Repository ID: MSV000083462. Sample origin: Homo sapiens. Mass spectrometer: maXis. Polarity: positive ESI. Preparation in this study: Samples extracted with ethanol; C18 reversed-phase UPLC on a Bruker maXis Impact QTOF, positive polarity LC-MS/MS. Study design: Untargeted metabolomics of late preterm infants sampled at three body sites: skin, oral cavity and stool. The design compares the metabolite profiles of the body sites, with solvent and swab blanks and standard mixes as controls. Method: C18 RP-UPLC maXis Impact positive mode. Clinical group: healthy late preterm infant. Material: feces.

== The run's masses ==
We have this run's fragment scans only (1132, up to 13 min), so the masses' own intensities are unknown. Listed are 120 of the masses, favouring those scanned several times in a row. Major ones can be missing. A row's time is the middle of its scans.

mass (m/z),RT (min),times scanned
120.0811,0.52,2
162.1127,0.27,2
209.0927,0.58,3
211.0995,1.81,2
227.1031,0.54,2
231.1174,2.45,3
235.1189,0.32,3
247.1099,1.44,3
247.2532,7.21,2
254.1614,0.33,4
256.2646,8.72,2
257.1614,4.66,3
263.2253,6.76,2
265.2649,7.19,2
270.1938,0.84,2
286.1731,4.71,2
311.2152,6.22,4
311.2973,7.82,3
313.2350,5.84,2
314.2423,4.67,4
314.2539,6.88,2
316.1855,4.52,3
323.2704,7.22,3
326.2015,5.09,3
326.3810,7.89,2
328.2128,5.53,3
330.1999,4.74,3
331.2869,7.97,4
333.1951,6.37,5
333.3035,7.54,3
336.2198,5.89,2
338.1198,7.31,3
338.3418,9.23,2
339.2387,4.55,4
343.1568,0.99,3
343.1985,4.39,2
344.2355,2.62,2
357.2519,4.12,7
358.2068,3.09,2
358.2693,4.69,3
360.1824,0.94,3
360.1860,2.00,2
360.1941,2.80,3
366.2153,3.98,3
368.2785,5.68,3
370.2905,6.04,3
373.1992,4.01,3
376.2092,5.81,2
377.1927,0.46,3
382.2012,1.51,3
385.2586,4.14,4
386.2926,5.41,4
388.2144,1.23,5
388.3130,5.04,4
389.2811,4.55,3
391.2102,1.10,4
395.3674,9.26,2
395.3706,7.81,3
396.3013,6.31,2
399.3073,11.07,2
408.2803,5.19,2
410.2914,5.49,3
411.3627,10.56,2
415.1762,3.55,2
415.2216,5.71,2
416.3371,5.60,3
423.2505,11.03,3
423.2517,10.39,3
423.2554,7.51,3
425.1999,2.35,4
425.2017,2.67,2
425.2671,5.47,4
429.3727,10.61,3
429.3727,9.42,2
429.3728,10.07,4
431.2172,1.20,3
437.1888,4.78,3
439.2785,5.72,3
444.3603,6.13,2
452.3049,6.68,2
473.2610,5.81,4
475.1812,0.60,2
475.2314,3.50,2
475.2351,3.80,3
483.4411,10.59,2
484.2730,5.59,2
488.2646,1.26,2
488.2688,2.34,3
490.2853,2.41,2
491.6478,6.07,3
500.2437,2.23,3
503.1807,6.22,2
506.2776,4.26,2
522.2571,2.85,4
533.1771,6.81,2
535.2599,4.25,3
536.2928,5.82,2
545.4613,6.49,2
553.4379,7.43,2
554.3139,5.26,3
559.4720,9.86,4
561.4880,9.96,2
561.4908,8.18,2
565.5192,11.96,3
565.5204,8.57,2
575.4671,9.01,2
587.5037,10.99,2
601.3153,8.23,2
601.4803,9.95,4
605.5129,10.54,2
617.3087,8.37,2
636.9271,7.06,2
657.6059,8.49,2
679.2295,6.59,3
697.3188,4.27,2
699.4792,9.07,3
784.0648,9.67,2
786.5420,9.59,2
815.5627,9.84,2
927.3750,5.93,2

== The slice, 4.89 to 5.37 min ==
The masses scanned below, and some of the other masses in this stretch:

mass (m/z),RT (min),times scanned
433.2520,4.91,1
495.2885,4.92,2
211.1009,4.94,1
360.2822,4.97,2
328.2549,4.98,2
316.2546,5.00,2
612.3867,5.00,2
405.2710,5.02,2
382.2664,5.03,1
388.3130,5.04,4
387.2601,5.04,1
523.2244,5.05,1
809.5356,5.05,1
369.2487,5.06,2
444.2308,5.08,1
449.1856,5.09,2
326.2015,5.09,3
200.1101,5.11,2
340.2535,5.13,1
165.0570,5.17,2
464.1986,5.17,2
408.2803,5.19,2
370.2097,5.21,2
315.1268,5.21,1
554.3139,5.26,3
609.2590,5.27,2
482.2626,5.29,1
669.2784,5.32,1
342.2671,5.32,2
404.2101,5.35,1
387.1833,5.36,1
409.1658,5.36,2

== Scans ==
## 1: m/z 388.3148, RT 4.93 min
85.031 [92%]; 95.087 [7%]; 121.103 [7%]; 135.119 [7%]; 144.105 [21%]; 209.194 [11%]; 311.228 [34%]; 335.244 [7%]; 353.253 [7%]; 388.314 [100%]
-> Small ions: 135.119 C10H15+, 121.103 C9H13+, 95.087 C7H11+.

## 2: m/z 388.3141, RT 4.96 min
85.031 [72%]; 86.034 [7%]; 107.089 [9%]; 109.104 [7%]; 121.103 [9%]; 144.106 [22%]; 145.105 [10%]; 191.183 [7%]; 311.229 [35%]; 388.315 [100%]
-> Small ions: 121.103 C9H13+.

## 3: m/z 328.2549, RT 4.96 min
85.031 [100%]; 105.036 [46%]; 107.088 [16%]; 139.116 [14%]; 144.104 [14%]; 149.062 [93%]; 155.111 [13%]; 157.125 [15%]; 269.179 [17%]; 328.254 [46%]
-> Not annotated.

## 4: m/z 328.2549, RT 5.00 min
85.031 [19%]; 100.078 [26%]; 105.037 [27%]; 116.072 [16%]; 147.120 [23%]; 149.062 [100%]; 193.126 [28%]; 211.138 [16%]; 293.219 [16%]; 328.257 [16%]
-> Precursor loses H2O + NH3 to 293.219. Small ions: 116.072 C5H10NO2+.

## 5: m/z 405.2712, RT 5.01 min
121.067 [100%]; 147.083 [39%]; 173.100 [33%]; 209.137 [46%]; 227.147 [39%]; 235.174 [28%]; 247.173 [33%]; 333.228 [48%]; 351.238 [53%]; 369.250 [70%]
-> Precursor loses 2 H2O to 369.250, 3 H2O to 351.238.

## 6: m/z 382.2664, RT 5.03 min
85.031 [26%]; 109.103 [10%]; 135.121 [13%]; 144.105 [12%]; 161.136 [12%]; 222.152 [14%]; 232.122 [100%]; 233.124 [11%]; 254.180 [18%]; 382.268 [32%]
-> Small ions: 109.103 C8H13+.

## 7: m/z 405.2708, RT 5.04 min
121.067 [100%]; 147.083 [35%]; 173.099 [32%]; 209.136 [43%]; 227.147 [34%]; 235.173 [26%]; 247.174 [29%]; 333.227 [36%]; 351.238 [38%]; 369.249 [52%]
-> Precursor loses 2 H2O to 369.249, 3 H2O to 351.238.

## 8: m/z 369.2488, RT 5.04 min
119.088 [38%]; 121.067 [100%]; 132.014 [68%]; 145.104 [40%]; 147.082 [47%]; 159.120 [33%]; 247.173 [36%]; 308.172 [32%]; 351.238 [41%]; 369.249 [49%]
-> Precursor loses H2O to 351.238.

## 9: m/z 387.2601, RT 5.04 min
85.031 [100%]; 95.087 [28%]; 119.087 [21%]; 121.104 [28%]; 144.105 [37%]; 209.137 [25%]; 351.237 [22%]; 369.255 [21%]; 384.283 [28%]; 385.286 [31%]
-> Precursor loses 2 H2O to 351.237. Small ions: 95.087 C7H11+.

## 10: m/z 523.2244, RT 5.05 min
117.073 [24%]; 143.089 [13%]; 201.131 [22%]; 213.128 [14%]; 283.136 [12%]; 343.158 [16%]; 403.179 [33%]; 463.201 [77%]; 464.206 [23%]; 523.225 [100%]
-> Precursor loses C2H4O2 to 463.201, C6H12O6 to 343.158.

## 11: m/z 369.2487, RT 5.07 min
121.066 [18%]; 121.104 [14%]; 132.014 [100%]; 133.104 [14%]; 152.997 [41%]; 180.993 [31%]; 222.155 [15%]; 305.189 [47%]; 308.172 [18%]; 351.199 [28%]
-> Unassigned.

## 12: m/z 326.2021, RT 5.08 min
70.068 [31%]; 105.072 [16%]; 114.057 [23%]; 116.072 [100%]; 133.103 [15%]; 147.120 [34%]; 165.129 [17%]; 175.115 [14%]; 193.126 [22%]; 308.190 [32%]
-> Precursor loses H2O to 308.190. Small ions: 116.072 C5H10NO2+, 114.057 C5H8NO2+. Formula candidates: C14H32NO5S+ 0.41.

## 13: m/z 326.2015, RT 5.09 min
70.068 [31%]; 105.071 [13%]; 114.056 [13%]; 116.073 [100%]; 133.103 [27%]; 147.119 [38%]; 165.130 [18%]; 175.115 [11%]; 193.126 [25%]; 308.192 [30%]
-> Precursor loses H2O to 308.192. Small ions: 116.073 C5H10NO2+, 114.056 C5H8NO2+.

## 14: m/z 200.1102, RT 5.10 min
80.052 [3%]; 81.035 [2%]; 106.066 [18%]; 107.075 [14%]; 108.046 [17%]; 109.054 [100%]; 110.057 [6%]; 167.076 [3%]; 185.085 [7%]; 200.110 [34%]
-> Tentatively 3-(4-methylanilino)phenol, Cc1ccc(Nc2cccc(O)c2)cc1 or a related isomer (C13H13NO, [M+H]+). Estimated probability 0.51. Class: Benzene and substituted derivatives.
Peaks:
  108.046 C6H6NO+ (C7H8 lost)
  106.066 C7H8N+ (C6H6O lost)

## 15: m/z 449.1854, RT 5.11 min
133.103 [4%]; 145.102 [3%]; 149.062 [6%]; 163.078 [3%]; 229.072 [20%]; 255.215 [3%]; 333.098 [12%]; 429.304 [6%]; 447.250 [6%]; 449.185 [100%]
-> Unassigned.

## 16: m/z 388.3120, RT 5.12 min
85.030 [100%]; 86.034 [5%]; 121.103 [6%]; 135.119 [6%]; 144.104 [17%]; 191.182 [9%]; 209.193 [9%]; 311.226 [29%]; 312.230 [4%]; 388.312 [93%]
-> Composition C21H42NO5+; not identified further. Estimated probability 0.90. Class: Fatty Acyls.
Peaks:
  388.312 C21H42NO5+ (precursor)
  311.226 C18H31O4+
  209.193 C14H25O+
  191.182 C14H23+
  121.103 C9H13+
  85.030 C4H5O2+

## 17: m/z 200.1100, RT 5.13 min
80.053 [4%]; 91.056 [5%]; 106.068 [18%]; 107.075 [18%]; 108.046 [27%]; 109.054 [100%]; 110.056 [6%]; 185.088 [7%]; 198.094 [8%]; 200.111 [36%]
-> Tentatively 3-(4-methylanilino)phenol, Cc1ccc(Nc2cccc(O)c2)cc1 or a related isomer (C13H13NO, [M+H]+). Estimated probability 0.51. Class: Benzene and substituted derivatives.
Peaks:
  108.046 C6H6NO+ (C7H8 lost)
  91.056 C7H7+

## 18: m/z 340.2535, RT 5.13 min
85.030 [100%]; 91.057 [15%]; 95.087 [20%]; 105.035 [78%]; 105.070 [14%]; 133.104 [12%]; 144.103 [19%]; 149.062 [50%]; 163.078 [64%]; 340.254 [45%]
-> Small ions: 95.087 C7H11+, 85.030 C4H5O2+.

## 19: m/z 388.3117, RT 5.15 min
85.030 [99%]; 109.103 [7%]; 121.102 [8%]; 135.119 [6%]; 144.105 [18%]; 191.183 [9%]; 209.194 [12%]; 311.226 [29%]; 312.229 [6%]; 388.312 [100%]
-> Small ions: 135.119 C10H15+, 109.103 C8H13+, 85.030 C4H5O2+.

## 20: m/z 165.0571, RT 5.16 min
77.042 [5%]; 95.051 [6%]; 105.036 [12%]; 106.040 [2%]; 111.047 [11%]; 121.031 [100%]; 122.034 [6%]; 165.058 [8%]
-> Precursor loses C2H4O2 to 105.036. Small ions: 95.051 C6H7O+. Formula candidates: C6H13O3S+ 0.17.

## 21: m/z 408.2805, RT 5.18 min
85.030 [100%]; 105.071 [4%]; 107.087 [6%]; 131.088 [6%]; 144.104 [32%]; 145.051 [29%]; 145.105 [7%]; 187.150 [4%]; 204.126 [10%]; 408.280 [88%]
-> Likely formula C23H37NO5 ([M+H]+, ion C23H38NO5+). Estimated probability 0.73.
Peaks:
  408.280 C23H38NO5+ (precursor)
  204.126 C9H18NO4+
  187.150 C14H19+
  145.051 C6H9O4+
  144.104 C7H14NO2+
  131.088 C10H11+
  107.087 C8H11+
  105.071 C8H9+
  85.030 C4H5O2+

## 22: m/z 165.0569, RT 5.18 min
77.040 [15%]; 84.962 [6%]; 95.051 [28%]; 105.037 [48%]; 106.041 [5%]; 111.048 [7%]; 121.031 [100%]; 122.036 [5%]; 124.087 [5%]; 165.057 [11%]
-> Best ion formula, uncertain: C9H9O3+. This scan alone may not settle the call. Much of the strong signal is not assigned to this ion.

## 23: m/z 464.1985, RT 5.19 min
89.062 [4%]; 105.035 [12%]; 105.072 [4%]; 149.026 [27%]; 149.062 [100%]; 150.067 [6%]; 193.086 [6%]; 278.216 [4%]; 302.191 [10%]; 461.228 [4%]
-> Likely formula C23H26O9 ([M+NH4]+, ion C23H30NO9+). Estimated probability 0.94. Class: Benzene and substituted derivatives.
Peaks:
  193.086 C11H13O3+
  149.062 C9H9O2+
  149.026 C8H5O3+
  105.035 C7H5O+
  89.062 C4H9O2+
Possible structures for C23H26O9 [M+NH4]+ (probability):
  O=C(OCCOCCOC(=O)c1ccccc1C(=O)OCCOCCO)c1ccccc1 (in silico), p=23%
  none of these, p=77%

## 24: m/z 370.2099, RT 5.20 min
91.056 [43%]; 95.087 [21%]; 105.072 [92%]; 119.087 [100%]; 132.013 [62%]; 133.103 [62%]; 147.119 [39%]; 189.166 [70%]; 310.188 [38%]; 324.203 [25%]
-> Likely formula C19H31NO4S ([M+H]+, ion C19H32NO4S+). Estimated probability 0.97.
Peaks:
  324.203 C18H30NO2S+ (CH2O2 lost)
  133.103 C10H13+
  132.013 C4H6NO2S+
  119.087 C9H11+
  105.072 C8H9+
  95.087 C7H11+
  91.056 C7H7+

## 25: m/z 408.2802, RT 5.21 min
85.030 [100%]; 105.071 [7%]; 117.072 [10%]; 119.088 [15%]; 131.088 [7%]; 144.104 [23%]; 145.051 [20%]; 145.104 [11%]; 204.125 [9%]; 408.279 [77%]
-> Likely formula C23H37NO5 ([M+H]+, ion C23H38NO5+). Estimated probability 0.72.
Peaks:
  408.279 C23H38NO5+ (precursor)
  204.125 C9H18NO4+
  145.051 C6H9O4+
  144.104 C7H14NO2+
  117.072 C9H9+
  105.071 C8H9+
  85.030 C4H5O2+

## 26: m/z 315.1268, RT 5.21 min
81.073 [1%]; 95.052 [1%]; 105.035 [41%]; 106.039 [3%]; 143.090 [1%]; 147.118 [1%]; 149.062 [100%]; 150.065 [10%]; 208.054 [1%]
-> Likely Diethylene glycol dibenzoate, O=C(OCCOCCOC(=O)c1ccccc1)c1ccccc1 or a close isomer (C18H18O5, [M+H]+). Estimated probability 0.89.
Peaks:
  149.062 C9H9O2+
  105.035 C7H5O+
Possible structures for C18H18O5 [M+H]+ (probability):
  Diethylene glycol dibenzoate, O=C(OCCOCCOC(=O)c1ccccc1)c1ccccc1, p=48%
  none of these, p=52%

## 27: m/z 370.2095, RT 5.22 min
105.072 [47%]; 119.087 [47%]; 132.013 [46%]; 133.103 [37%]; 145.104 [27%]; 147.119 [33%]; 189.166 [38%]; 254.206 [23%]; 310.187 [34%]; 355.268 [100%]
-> Likely formula C19H31NO4S ([M+H]+, ion C19H32NO4S+). This scan alone may not settle the call. Estimated probability 0.89.
Peaks:
  310.187 C17H28NO2S+ (C2H4O2 lost)
  147.119 C11H15+
  145.104 C8H17S+
  133.103 C10H13+
  132.013 C4H6NO2S+
  119.087 C9H11+

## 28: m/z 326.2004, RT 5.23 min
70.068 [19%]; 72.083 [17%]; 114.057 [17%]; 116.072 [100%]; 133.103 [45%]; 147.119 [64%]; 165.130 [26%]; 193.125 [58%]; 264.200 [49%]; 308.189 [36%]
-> Likely formula C17H27NO5 ([M+H]+, ion C17H28NO5+). Estimated probability 0.84. Class: Carboxylic acids and derivatives. This scan alone may not settle the call.
Peaks:
  308.189 C17H26NO4+ (H2O lost)
  193.125 C12H17O2+
  147.119 C11H15+
  133.103 C10H13+
  116.072 C5H10NO2+
  114.057 C5H8NO2+
  72.083 C4H10N+

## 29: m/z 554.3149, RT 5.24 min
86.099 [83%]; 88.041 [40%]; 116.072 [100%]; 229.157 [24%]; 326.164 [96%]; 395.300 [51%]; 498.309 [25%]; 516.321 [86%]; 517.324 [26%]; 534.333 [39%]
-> Small ions: 116.072 C5H10NO2+, 88.041 C3H6NO2+.

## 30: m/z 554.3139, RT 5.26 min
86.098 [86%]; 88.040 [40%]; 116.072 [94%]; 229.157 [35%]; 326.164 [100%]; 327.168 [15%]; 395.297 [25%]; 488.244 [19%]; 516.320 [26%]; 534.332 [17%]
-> Small ions: 116.072 C5H10NO2+, 88.040 C3H6NO2+, 86.098 C5H12N+. Often a marker: 86.098 (leucine or isoleucine immonium); isomers are possible.

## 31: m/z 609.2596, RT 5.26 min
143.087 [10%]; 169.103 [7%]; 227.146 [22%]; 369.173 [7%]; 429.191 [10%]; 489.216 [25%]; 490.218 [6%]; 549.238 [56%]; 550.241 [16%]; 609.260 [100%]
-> Likely formula C28H42O13 ([M+Na]+, ion C28H42NaO13+). This scan alone may not settle the call. Estimated probability 0.90.
Peaks:
  609.260 C28H42NaO13+ (precursor)
  429.191 C22H30NaO7+
  369.173 C15H29O10+
  227.146 C16H19O+
  169.103 C13H13+
  143.087 C11H11+

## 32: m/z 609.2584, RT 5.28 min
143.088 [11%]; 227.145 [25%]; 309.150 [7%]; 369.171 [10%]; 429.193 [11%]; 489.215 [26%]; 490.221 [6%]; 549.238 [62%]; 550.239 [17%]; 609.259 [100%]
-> Likely formula C28H42O13 ([M+Na]+, ion C28H42NaO13+). This scan alone may not settle the call. Estimated probability 0.90.
Peaks:
  609.259 C28H42NaO13+ (precursor)
  429.193 C22H30NaO7+
  369.171 C20H26NaO5+
  227.145 C16H19O+
  143.088 C11H11+

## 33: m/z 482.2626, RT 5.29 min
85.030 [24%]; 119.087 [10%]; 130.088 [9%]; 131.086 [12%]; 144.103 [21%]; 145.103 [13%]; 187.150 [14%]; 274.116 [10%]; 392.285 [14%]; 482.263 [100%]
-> Best ion formula, uncertain: C21H40NO11+. The call may need more than this one scan. Estimated probability 0.54.
Peaks:
  482.263 C21H40NO11+ (precursor)
  274.116 C8H20NO9+
  187.150 C14H19+
  145.103 C11H13+
  131.086 C10H11+
  119.087 C9H11+
  85.030 C4H5O2+

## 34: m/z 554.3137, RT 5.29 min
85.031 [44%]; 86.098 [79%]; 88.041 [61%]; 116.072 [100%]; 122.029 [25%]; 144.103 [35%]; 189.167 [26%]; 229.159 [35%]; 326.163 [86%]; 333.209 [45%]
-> Small ions: 116.072 C5H10NO2+, 88.041 C3H6NO2+, 86.098 C5H12N+, 85.031 C4H5O2+. Often a marker: 86.098 (leucine or isoleucine immonium); isomers are possible.

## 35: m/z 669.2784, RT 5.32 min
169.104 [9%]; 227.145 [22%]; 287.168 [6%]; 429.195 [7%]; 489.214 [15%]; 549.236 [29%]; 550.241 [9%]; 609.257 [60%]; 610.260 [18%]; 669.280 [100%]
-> Best ion formula, uncertain: C30H46NaO15+. Estimated probability 0.69.
Peaks:
  669.280 C30H46NaO15+ (precursor)
  489.214 C24H34NaO9+
  429.195 C17H33O12+
  287.168 C18H23O3+
  227.145 C16H19O+
  169.104 C13H13+

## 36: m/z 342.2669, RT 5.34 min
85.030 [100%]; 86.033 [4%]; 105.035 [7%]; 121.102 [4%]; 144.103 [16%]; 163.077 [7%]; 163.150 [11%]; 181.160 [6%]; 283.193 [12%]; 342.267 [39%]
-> A weak lead: CAR 12:1, C19H36NO4, [M]+. Estimated probability 0.63.
Peaks:
  342.267 C19H36NO4+ (precursor)
  283.193 C16H27O4+ (C3H9N lost)
  181.160 C12H21O+
  163.150 C12H19+
  163.077 C10H11O2+
  144.103 C7H14NO2+
  121.102 C9H13+
  105.035 C7H5O+
  85.030 C4H5O2+

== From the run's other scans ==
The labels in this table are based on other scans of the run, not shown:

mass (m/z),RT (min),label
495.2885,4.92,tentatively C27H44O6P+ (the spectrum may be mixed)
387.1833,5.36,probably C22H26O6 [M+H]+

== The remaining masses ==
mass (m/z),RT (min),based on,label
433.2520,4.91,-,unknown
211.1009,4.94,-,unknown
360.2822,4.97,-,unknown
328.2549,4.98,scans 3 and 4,unknown
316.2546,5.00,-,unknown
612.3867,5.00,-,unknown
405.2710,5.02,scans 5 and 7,unknown
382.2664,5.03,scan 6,unknown
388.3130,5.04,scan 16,C21H42NO5+
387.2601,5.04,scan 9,unknown
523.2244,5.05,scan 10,unknown
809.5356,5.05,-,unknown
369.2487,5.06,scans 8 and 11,unknown
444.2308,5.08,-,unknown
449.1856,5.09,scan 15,unknown
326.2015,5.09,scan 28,probably C17H27NO5 [M+H]+
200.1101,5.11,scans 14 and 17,"tentatively 3-(4-methylanilino)phenol or an isomer, C13H13NO [M+H]+"
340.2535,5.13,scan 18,unknown
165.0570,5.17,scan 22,tentatively C9H9O3+ (the spectrum may be mixed)
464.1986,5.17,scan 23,probably C23H26O9 [M+NH4]+
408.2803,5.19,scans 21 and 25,probably C23H37NO5 [M+H]+
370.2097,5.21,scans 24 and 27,probably C19H31NO4S [M+H]+
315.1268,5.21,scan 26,"likely Diethylene glycol dibenzoate or an isomer, C18H18O5 [M+H]+, usually a lab contaminant"
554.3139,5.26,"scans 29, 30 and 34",unknown
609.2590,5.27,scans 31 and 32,probably C28H42O13 [M+Na]+
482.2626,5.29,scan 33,tentatively C21H40NO11+
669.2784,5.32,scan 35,tentatively C30H46NaO15+
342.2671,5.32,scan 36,"tentatively CAR 12:1, C19H36NO4 [M]+"
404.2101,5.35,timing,probably [M+NH4]+ of the molecule that gives 387.1833 (C22H26O6)
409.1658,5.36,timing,probably [M+Na]+ of the molecule that gives 387.1833 (C22H26O6)

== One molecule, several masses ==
- At 5.36 min, 3 masses probably come from one molecule, C22H26O6: 387.1833 [M+H]+, 409.1658 [M+Na]+ and 404.2101 [M+NH4]+.